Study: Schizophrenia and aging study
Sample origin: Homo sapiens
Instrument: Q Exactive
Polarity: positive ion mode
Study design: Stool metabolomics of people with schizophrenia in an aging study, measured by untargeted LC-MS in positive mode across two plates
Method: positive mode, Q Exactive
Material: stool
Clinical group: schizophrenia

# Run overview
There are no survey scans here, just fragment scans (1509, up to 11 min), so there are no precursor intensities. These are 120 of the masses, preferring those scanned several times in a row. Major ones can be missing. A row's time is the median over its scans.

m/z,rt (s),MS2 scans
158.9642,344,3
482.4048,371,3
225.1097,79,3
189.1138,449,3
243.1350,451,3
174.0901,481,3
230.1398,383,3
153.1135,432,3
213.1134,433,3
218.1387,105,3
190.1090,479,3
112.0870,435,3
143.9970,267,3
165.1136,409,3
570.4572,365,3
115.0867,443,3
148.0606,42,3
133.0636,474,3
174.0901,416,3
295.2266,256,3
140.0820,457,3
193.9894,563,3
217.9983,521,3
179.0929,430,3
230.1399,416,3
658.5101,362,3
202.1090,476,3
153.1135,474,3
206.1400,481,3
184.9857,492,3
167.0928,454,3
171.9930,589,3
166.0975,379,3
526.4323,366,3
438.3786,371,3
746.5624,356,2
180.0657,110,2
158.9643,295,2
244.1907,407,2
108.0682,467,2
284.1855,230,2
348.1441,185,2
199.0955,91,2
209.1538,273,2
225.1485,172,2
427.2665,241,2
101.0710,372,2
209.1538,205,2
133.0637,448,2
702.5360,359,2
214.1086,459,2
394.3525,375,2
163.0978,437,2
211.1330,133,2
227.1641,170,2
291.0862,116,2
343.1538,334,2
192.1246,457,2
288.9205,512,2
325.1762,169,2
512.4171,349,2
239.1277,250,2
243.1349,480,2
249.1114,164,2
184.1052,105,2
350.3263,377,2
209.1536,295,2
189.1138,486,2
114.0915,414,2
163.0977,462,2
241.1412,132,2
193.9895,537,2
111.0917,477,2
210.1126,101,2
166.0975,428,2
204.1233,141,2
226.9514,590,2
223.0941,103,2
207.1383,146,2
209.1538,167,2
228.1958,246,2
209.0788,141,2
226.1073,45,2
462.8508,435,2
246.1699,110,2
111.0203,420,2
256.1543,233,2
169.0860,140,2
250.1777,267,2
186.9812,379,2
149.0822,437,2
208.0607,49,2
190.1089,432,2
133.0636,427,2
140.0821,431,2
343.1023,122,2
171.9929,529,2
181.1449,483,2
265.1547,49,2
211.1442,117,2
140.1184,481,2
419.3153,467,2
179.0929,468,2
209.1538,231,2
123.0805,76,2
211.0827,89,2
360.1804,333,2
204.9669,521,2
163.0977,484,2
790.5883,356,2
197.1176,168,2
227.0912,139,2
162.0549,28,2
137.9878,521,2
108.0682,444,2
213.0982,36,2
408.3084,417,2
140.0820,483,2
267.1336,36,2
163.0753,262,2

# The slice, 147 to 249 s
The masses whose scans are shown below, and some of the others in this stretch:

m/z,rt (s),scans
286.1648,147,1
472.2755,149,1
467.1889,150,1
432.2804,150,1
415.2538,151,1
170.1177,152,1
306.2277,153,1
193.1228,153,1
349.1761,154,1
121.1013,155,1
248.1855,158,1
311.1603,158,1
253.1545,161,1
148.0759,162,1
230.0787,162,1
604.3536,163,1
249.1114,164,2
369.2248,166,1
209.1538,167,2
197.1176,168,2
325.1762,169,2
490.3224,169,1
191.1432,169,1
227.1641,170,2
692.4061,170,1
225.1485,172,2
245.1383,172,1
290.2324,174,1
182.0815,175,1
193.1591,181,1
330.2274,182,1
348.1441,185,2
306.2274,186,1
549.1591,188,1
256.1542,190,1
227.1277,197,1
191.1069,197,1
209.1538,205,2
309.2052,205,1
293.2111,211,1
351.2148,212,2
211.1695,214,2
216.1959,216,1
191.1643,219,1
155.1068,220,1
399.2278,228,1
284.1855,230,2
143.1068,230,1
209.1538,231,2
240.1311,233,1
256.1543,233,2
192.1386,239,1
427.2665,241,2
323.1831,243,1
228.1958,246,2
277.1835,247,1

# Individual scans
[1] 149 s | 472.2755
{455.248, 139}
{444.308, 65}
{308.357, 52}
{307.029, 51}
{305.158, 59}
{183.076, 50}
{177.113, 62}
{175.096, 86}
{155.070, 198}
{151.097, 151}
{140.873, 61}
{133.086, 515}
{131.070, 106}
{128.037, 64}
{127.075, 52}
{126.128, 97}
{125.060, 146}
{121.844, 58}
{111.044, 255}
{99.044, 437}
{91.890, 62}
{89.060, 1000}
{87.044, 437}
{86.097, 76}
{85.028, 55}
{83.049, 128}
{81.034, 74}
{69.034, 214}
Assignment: The ion is C20H42NO11+. (p = 0.97).
Peak formulas, by exact mass:
- 455.248 = C20H39O11+ (loss of NH3)
- 177.113 = C8H17O4+
- 175.096 = C8H15O4+
- 155.070 = C8H11O3+
- 151.097 = C6H15O4+
- 133.086 = C6H13O3+
- 131.070 = C6H11O3+
- 127.075 = C7H11O2+
- 125.060 = C7H9O2+
- 111.044 = C6H7O2+
- 99.044 = C5H7O2+
- 89.060 = C4H9O2+
- 87.044 = C4H7O2+
- 85.028 = C4H5O2+
- 83.049 = C5H7O+
- 81.034 = C5H5O+
- 69.034 = C4H5O+

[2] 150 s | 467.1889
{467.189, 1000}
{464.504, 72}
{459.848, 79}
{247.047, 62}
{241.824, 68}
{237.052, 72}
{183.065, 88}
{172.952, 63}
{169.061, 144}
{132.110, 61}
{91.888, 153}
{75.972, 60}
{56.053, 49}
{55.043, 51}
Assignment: The ion is C21H32NaO10+. This ion alone may not settle the call.

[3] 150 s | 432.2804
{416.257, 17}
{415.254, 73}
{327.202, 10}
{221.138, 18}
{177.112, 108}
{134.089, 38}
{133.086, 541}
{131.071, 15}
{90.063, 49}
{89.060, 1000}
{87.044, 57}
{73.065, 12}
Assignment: Likely Nonaethylene glycol, OCCOCCOCCOCCOCCOCCOCCOCCOCCO (C18H38O10, [M+NH4]+). (p = 0.88).
Peak formulas, by exact mass:
- 415.254 = C18H39O10+ (loss of NH3)
- 177.112 = C8H17O4+ (*CCOCCOCCOCCO)
- 133.086 = C6H13O3+ (*CCOCCOCCO)
- 89.060 = C4H9O2+ (*CCOCCO)
- 87.044 = C4H7O2+
Chance of each structure for C18H38O10 [M+NH4]+:
- 0.88 Nonaethylene glycol, OCCOCCOCCOCCOCCOCCOCCOCCOCCO
- 0.12 none of these

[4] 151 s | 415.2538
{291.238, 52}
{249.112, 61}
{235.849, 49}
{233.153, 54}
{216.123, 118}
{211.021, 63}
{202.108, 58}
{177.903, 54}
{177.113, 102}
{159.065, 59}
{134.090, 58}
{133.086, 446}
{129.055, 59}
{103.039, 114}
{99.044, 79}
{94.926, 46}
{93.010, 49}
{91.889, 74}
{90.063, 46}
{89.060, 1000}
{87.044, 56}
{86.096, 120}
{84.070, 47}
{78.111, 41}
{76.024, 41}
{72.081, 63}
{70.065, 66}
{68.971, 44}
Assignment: Comes out with scan 3, and together they fit one molecule, C18H38O10, as [M+NH4]+ there and [M+H]+ here. From this scan alone: Fragments with one fitting formula: 133.086 C6H13O3+, 129.055 C6H9O3+, 103.039 C4H7O3+, 99.044 C5H7O2+, 89.060 C4H9O2+, 87.044 C4H7O2+, 86.096 C5H12N+, 72.081 C4H10N+, 70.065 C4H8N+.

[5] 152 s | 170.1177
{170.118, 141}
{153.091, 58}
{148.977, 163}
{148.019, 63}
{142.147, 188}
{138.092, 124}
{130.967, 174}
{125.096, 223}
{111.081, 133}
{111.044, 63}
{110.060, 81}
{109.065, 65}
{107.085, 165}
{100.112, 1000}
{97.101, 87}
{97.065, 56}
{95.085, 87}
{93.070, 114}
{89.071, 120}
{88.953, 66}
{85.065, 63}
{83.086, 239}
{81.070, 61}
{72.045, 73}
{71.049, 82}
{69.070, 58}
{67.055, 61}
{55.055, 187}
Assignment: C9H16NO2+; most likely C9H15NO2 as [M+H]+. No structure assigned. (p = 0.79).
Peak formulas, by exact mass:
- 170.118 = precursor
- 153.091 = C9H13O2+ (loss of NH3)
- 138.092 = C8H12NO+ (loss of CH4O)
- 125.096 = C8H13O+ (loss of CH3NO)
- 111.081 = C7H11O+ (loss of C2H5NO)
- 111.044 = C6H7O2+ (loss of C3H9N)
- 110.060 = C6H8NO+ (loss of C3H8O)
- 109.065 = C7H9O+ (loss of C2H7NO)
- 107.085 = C8H11+ (loss of CH5NO2)
- 100.112 = C6H14N+ (loss of C3H2O2)
- 97.101 = C7H13+ (loss of C2H3NO2)
- 97.065 = C6H9O+ (loss of C3H7NO)
- 95.085 = C7H11+ (loss of C2H5NO2)
- 93.070 = C7H9+ (loss of C2H7NO2)
- 85.065 = C5H9O+ (loss of C4H7NO)
- 83.086 = C6H11+ (loss of C3H5NO2)
- 81.070 = C6H9+ (loss of C3H7NO2)
- 72.045 = C3H6NO+ (loss of C6H10O)
- 71.049 = C4H7O+ (loss of C5H9NO)
- 69.070 = C5H9+
- 67.055 = C5H7+
- 55.055 = C4H7+

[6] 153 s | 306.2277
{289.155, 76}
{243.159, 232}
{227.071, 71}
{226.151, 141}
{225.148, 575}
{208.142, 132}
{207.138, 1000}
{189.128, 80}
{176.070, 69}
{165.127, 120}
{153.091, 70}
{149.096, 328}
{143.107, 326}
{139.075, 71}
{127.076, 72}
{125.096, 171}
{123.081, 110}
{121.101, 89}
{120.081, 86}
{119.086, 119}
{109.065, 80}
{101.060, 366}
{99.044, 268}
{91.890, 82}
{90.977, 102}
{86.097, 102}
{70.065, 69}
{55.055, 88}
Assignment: C15H32NO5+; most likely C15H28O5 as [M+NH4]+. No structure assigned. (p = 0.84).
Peak formulas, by exact mass:
- 243.159 = C13H23O4+
- 225.148 = C13H21O3+
- 207.138 = C13H19O2+
- 189.128 = C13H17O+
- 165.127 = C11H17O+
- 153.091 = C9H13O2+
- 149.096 = C10H13O+
- 143.107 = C8H15O2+
- 139.075 = C8H11O2+
- 127.076 = C7H11O2+
- 125.096 = C8H13O+
- 123.081 = C8H11O+
- 121.101 = C9H13+
- 119.086 = C9H11+
- 109.065 = C7H9O+
- 101.060 = C5H9O2+
- 99.044 = C5H7O2+
- 55.055 = C4H7+

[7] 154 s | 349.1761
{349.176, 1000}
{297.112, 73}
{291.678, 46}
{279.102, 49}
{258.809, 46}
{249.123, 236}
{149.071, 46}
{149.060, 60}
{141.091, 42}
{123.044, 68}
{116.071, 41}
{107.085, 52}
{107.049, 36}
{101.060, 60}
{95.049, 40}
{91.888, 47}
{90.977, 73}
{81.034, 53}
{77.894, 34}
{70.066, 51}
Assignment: The ion is C18H25N2O5+. A better scan would help confirm this. (p = 0.94).
Peak formulas, by exact mass:
- 349.176 = precursor
- 249.123 = C13H17N2O3+
- 149.071 = C8H9N2O+
- 149.060 = C9H9O2+
- 141.091 = C8H13O2+
- 123.044 = C7H7O2+
- 116.071 = C5H10NO2+
- 107.085 = C8H11+
- 107.049 = C7H7O+
- 101.060 = C5H9O2+
- 95.049 = C6H7O+
- 81.034 = C5H5O+
- 70.066 = C4H8N+

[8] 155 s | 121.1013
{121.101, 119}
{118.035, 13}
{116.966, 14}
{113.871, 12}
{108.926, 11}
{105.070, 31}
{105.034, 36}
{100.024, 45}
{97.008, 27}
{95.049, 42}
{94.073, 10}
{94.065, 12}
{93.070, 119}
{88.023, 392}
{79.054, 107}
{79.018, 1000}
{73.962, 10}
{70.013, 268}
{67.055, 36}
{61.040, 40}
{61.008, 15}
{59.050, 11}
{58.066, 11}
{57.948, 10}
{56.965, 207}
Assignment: The ion is C9H13+. A better scan would help confirm this. Some main peaks are unassigned, so the spectrum may be mixed.

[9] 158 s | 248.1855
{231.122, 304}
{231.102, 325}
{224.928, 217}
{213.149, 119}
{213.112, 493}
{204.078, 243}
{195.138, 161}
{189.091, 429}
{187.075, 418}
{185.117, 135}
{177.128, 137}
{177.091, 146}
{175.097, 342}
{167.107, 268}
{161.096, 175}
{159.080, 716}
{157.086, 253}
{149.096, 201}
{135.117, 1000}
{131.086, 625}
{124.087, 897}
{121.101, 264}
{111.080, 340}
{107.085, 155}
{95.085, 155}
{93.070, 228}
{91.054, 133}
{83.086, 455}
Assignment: C12H26NO4+; most likely C12H22O4 as [M+NH4]+. No structure assigned.

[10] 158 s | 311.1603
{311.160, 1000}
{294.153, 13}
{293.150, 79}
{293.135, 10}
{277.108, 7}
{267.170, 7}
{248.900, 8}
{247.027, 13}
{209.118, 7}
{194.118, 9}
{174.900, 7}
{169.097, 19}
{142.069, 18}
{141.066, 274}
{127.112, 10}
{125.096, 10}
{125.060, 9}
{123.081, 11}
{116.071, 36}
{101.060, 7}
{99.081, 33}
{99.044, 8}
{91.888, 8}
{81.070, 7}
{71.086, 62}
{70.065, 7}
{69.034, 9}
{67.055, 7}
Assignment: Best ion formula, uncertain: C15H23N2O5+. The call may need more than this one scan. (p = 0.71).
Peak formulas, by exact mass:
- 311.160 = precursor
- 293.150 = C15H21N2O4+ (loss of H2O)
- 169.097 = C8H13N2O2+
- 141.066 = C6H9N2O2+
- 123.081 = C8H11O+
- 116.071 = C5H10NO2+
- 99.081 = C6H11O+
- 71.086 = C5H11+

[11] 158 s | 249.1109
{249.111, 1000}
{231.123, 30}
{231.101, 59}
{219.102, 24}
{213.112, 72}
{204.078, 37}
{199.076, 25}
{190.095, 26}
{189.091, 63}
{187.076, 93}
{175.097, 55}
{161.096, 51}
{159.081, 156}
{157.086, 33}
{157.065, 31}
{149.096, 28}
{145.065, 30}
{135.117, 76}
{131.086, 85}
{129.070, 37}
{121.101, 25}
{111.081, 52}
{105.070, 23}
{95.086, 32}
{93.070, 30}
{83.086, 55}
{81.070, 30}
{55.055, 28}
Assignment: Losses from the precursor: H2O to 231.101, C2H4O2 to 189.091. Fragments with one fitting formula: 157.086 C8H13O3+, 149.096 C10H13O+, 135.117 C10H15+, 131.086 C10H11+, 129.070 C10H9+, 121.101 C9H13+, 111.081 C7H11O+, 105.070 C8H9+, 95.086 C7H11+, 93.070 C7H9+, 83.086 C6H11+, 81.070 C6H9+, 55.055 C4H7+.

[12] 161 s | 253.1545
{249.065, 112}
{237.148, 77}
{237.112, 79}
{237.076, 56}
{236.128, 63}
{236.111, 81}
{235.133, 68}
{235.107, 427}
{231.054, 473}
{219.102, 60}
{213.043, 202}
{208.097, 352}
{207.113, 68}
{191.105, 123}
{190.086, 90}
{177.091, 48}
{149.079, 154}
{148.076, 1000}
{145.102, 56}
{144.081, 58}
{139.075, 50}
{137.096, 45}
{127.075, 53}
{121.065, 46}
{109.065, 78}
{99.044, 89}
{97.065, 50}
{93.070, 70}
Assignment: C13H21N2O3+; most likely C13H17NO3 as [M+NH4]+. No structure assigned.

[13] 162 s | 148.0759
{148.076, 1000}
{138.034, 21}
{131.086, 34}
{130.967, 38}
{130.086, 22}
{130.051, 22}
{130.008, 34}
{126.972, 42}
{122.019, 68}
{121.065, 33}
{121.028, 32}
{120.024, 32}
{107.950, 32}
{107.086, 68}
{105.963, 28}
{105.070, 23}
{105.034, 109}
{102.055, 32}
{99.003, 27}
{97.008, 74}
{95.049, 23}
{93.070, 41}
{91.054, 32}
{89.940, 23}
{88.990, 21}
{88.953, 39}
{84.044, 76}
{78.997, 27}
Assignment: C9H10NO+; most likely C9H9NO as [M+H]+. No structure assigned.

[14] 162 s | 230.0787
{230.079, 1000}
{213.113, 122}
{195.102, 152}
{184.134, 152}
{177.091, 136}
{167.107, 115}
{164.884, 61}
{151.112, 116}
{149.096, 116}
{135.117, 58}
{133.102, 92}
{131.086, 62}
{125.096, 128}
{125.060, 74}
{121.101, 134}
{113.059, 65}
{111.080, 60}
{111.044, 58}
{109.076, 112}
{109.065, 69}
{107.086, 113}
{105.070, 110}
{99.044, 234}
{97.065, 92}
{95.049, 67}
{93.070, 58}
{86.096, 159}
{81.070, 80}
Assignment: Tentatively N-acetylphenylalanine, CC(=O)NC(Cc1ccccc1)C(=O)O (C11H13NO3, [M+Na]+). (p = 0.59). Class: Carboxylic acids and derivatives. This ion alone may not settle the call.
Peak formulas, by exact mass:
- 230.079 = precursor
- 177.091 = C11H13O2+ (loss of NNaO)
- 149.096 = C10H13O+ (loss of CNNaO2)
- 133.102 = C10H13+ (loss of CNNaO3)
- 131.086 = C10H11+ (loss of CH2NNaO3)
- 125.096 = C8H13O+
- 125.060 = C7H9O2+
- 121.101 = C9H13+
- 113.059 = C6H9O2+
- 111.080 = C7H11O+
- 111.044 = C6H7O2+
- 109.065 = C7H9O+
- 107.086 = C8H11+
- 105.070 = C8H9+
- 99.044 = C5H7O2+
- 97.065 = C6H9O+
- 95.049 = C6H7O+
- 93.070 = C7H9+
- 81.070 = C6H9+

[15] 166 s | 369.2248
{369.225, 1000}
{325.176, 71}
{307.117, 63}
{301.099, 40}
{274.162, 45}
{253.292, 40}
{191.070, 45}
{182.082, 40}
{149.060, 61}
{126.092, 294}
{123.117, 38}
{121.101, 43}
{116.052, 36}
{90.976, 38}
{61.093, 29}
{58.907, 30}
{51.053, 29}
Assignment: Best ion formula, uncertain: C18H34NaO6+. A better scan would help confirm this.

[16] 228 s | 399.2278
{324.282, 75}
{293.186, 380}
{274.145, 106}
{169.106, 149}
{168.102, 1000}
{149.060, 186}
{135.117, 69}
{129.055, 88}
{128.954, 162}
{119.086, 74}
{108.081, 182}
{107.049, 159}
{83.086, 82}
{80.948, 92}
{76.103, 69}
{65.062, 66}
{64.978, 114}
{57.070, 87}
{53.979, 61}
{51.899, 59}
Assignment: Best ion formula, uncertain: C23H31N2O4+. (p = 0.84).
Peak formulas, by exact mass:
- 293.186 = C16H25N2O3+
- 274.145 = C16H20NO3+
- 168.102 = C9H14NO2+
- 149.060 = C9H9O2+
- 135.117 = C10H15+
- 129.055 = C6H9O3+
- 119.086 = C9H11+
- 108.081 = C7H10N+
- 107.049 = C7H7O+
- 83.086 = C6H11+
- 57.070 = C4H9+

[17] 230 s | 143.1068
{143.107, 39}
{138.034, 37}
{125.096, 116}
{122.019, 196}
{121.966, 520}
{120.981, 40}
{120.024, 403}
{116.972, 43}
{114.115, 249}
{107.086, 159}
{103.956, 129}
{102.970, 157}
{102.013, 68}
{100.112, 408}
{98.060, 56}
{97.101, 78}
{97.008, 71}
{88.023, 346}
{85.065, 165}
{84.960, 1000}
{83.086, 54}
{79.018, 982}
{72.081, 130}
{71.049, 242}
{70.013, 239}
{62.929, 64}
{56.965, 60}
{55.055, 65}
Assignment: Best ion formula, uncertain: C8H15O2+. Some main peaks are unassigned, so the spectrum may be mixed.

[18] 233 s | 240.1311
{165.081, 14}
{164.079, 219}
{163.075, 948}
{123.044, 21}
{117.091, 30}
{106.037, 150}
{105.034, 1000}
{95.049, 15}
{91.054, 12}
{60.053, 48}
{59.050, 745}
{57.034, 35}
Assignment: C13H19O4+; most likely C13H18O4 as [M+H]+. No structure assigned. The selected precursor is its M+1 isotope peak. (p = 0.92)

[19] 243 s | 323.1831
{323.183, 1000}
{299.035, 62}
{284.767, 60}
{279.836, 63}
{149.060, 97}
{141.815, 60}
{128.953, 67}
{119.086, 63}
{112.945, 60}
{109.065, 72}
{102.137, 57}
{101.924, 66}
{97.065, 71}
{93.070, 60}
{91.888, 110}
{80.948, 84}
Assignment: The ion is C16H28NaO5+. This ion alone may not settle the call.

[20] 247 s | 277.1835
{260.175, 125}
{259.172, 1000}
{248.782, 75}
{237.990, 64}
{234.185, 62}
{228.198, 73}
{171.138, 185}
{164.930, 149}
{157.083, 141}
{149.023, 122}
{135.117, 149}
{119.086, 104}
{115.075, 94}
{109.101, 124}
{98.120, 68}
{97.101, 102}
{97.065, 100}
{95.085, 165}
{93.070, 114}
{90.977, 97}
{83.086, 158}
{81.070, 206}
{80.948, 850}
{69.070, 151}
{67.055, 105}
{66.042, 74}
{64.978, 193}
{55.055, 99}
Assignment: C14H29O3S+; most likely C14H28O3S as [M+H]+. No structure assigned. (p = 0.78).
Peak formulas, by exact mass:
- 259.172 = C14H27O2S+ (loss of H2O)
- 171.138 = C10H19O2+
- 135.117 = C10H15+
- 119.086 = C9H11+
- 115.075 = C6H11O2+
- 109.101 = C8H13+
- 97.101 = C7H13+
- 97.065 = C6H9O+
- 95.085 = C7H11+
- 93.070 = C7H9+
- 83.086 = C6H11+
- 81.070 = C6H9+
- 69.070 = C5H9+
- 67.055 = C5H7+
- 55.055 = C4H7+

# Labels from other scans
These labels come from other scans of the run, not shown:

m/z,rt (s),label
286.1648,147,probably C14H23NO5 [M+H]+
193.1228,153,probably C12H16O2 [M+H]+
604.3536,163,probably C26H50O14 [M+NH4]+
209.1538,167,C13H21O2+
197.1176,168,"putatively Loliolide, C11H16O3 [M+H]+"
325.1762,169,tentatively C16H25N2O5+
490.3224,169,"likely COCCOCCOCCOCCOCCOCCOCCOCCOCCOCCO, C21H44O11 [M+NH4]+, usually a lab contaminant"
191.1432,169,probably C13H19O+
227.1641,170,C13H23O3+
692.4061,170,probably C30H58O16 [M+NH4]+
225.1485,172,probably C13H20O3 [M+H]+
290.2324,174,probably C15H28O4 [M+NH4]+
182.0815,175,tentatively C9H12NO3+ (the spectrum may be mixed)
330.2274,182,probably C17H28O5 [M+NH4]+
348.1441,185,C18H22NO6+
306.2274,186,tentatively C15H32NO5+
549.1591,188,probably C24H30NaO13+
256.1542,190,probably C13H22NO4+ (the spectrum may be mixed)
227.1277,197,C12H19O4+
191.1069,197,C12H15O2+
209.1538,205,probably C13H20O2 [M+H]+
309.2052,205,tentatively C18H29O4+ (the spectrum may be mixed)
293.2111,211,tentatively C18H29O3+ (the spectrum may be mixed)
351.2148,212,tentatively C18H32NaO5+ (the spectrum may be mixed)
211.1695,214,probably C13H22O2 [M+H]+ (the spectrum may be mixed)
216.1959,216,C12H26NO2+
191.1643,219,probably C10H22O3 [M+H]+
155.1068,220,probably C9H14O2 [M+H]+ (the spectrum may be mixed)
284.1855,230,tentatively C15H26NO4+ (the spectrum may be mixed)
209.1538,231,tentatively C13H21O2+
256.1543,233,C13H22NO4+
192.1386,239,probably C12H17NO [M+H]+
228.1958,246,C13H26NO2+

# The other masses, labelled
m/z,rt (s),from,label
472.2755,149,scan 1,C20H42NO11+
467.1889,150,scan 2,probably C21H32NaO10+
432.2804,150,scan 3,"likely Nonaethylene glycol, C18H38O10 [M+NH4]+, usually a lab contaminant"
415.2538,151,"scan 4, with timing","probably [M+H]+ of the molecule that gives 432.2804 (likely Nonaethylene glycol), usually a lab contaminant"
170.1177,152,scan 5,probably C9H15NO2 [M+H]+
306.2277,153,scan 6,probably C15H28O5 [M+NH4]+
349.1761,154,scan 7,probably C18H25N2O5+
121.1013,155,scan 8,probably C9H13+ (the spectrum may be mixed)
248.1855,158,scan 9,probably C12H22O4 [M+NH4]+
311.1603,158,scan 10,tentatively C15H23N2O5+
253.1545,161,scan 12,probably C13H17NO3 [M+NH4]+
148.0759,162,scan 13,probably C9H9NO [M+H]+
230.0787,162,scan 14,"tentatively N-acetylphenylalanine, C11H13NO3 [M+Na]+"
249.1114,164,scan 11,unknown
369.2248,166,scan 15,tentatively C18H34NaO6+
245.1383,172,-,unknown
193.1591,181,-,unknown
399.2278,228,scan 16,tentatively C23H31N2O4+
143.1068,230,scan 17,tentatively C8H15O2+ (the spectrum may be mixed)
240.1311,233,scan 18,perhaps an isotope peak of C13H19O4+
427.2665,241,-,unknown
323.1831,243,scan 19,probably C16H28NaO5+
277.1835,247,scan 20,probably C14H28O3S [M+H]+

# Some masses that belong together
- At 150 s, 2 masses probably come from one molecule, likely Nonaethylene glycol (C18H38O10), usually a lab contaminant: 432.2804 [M+NH4]+ and 415.2538 [M+H]+.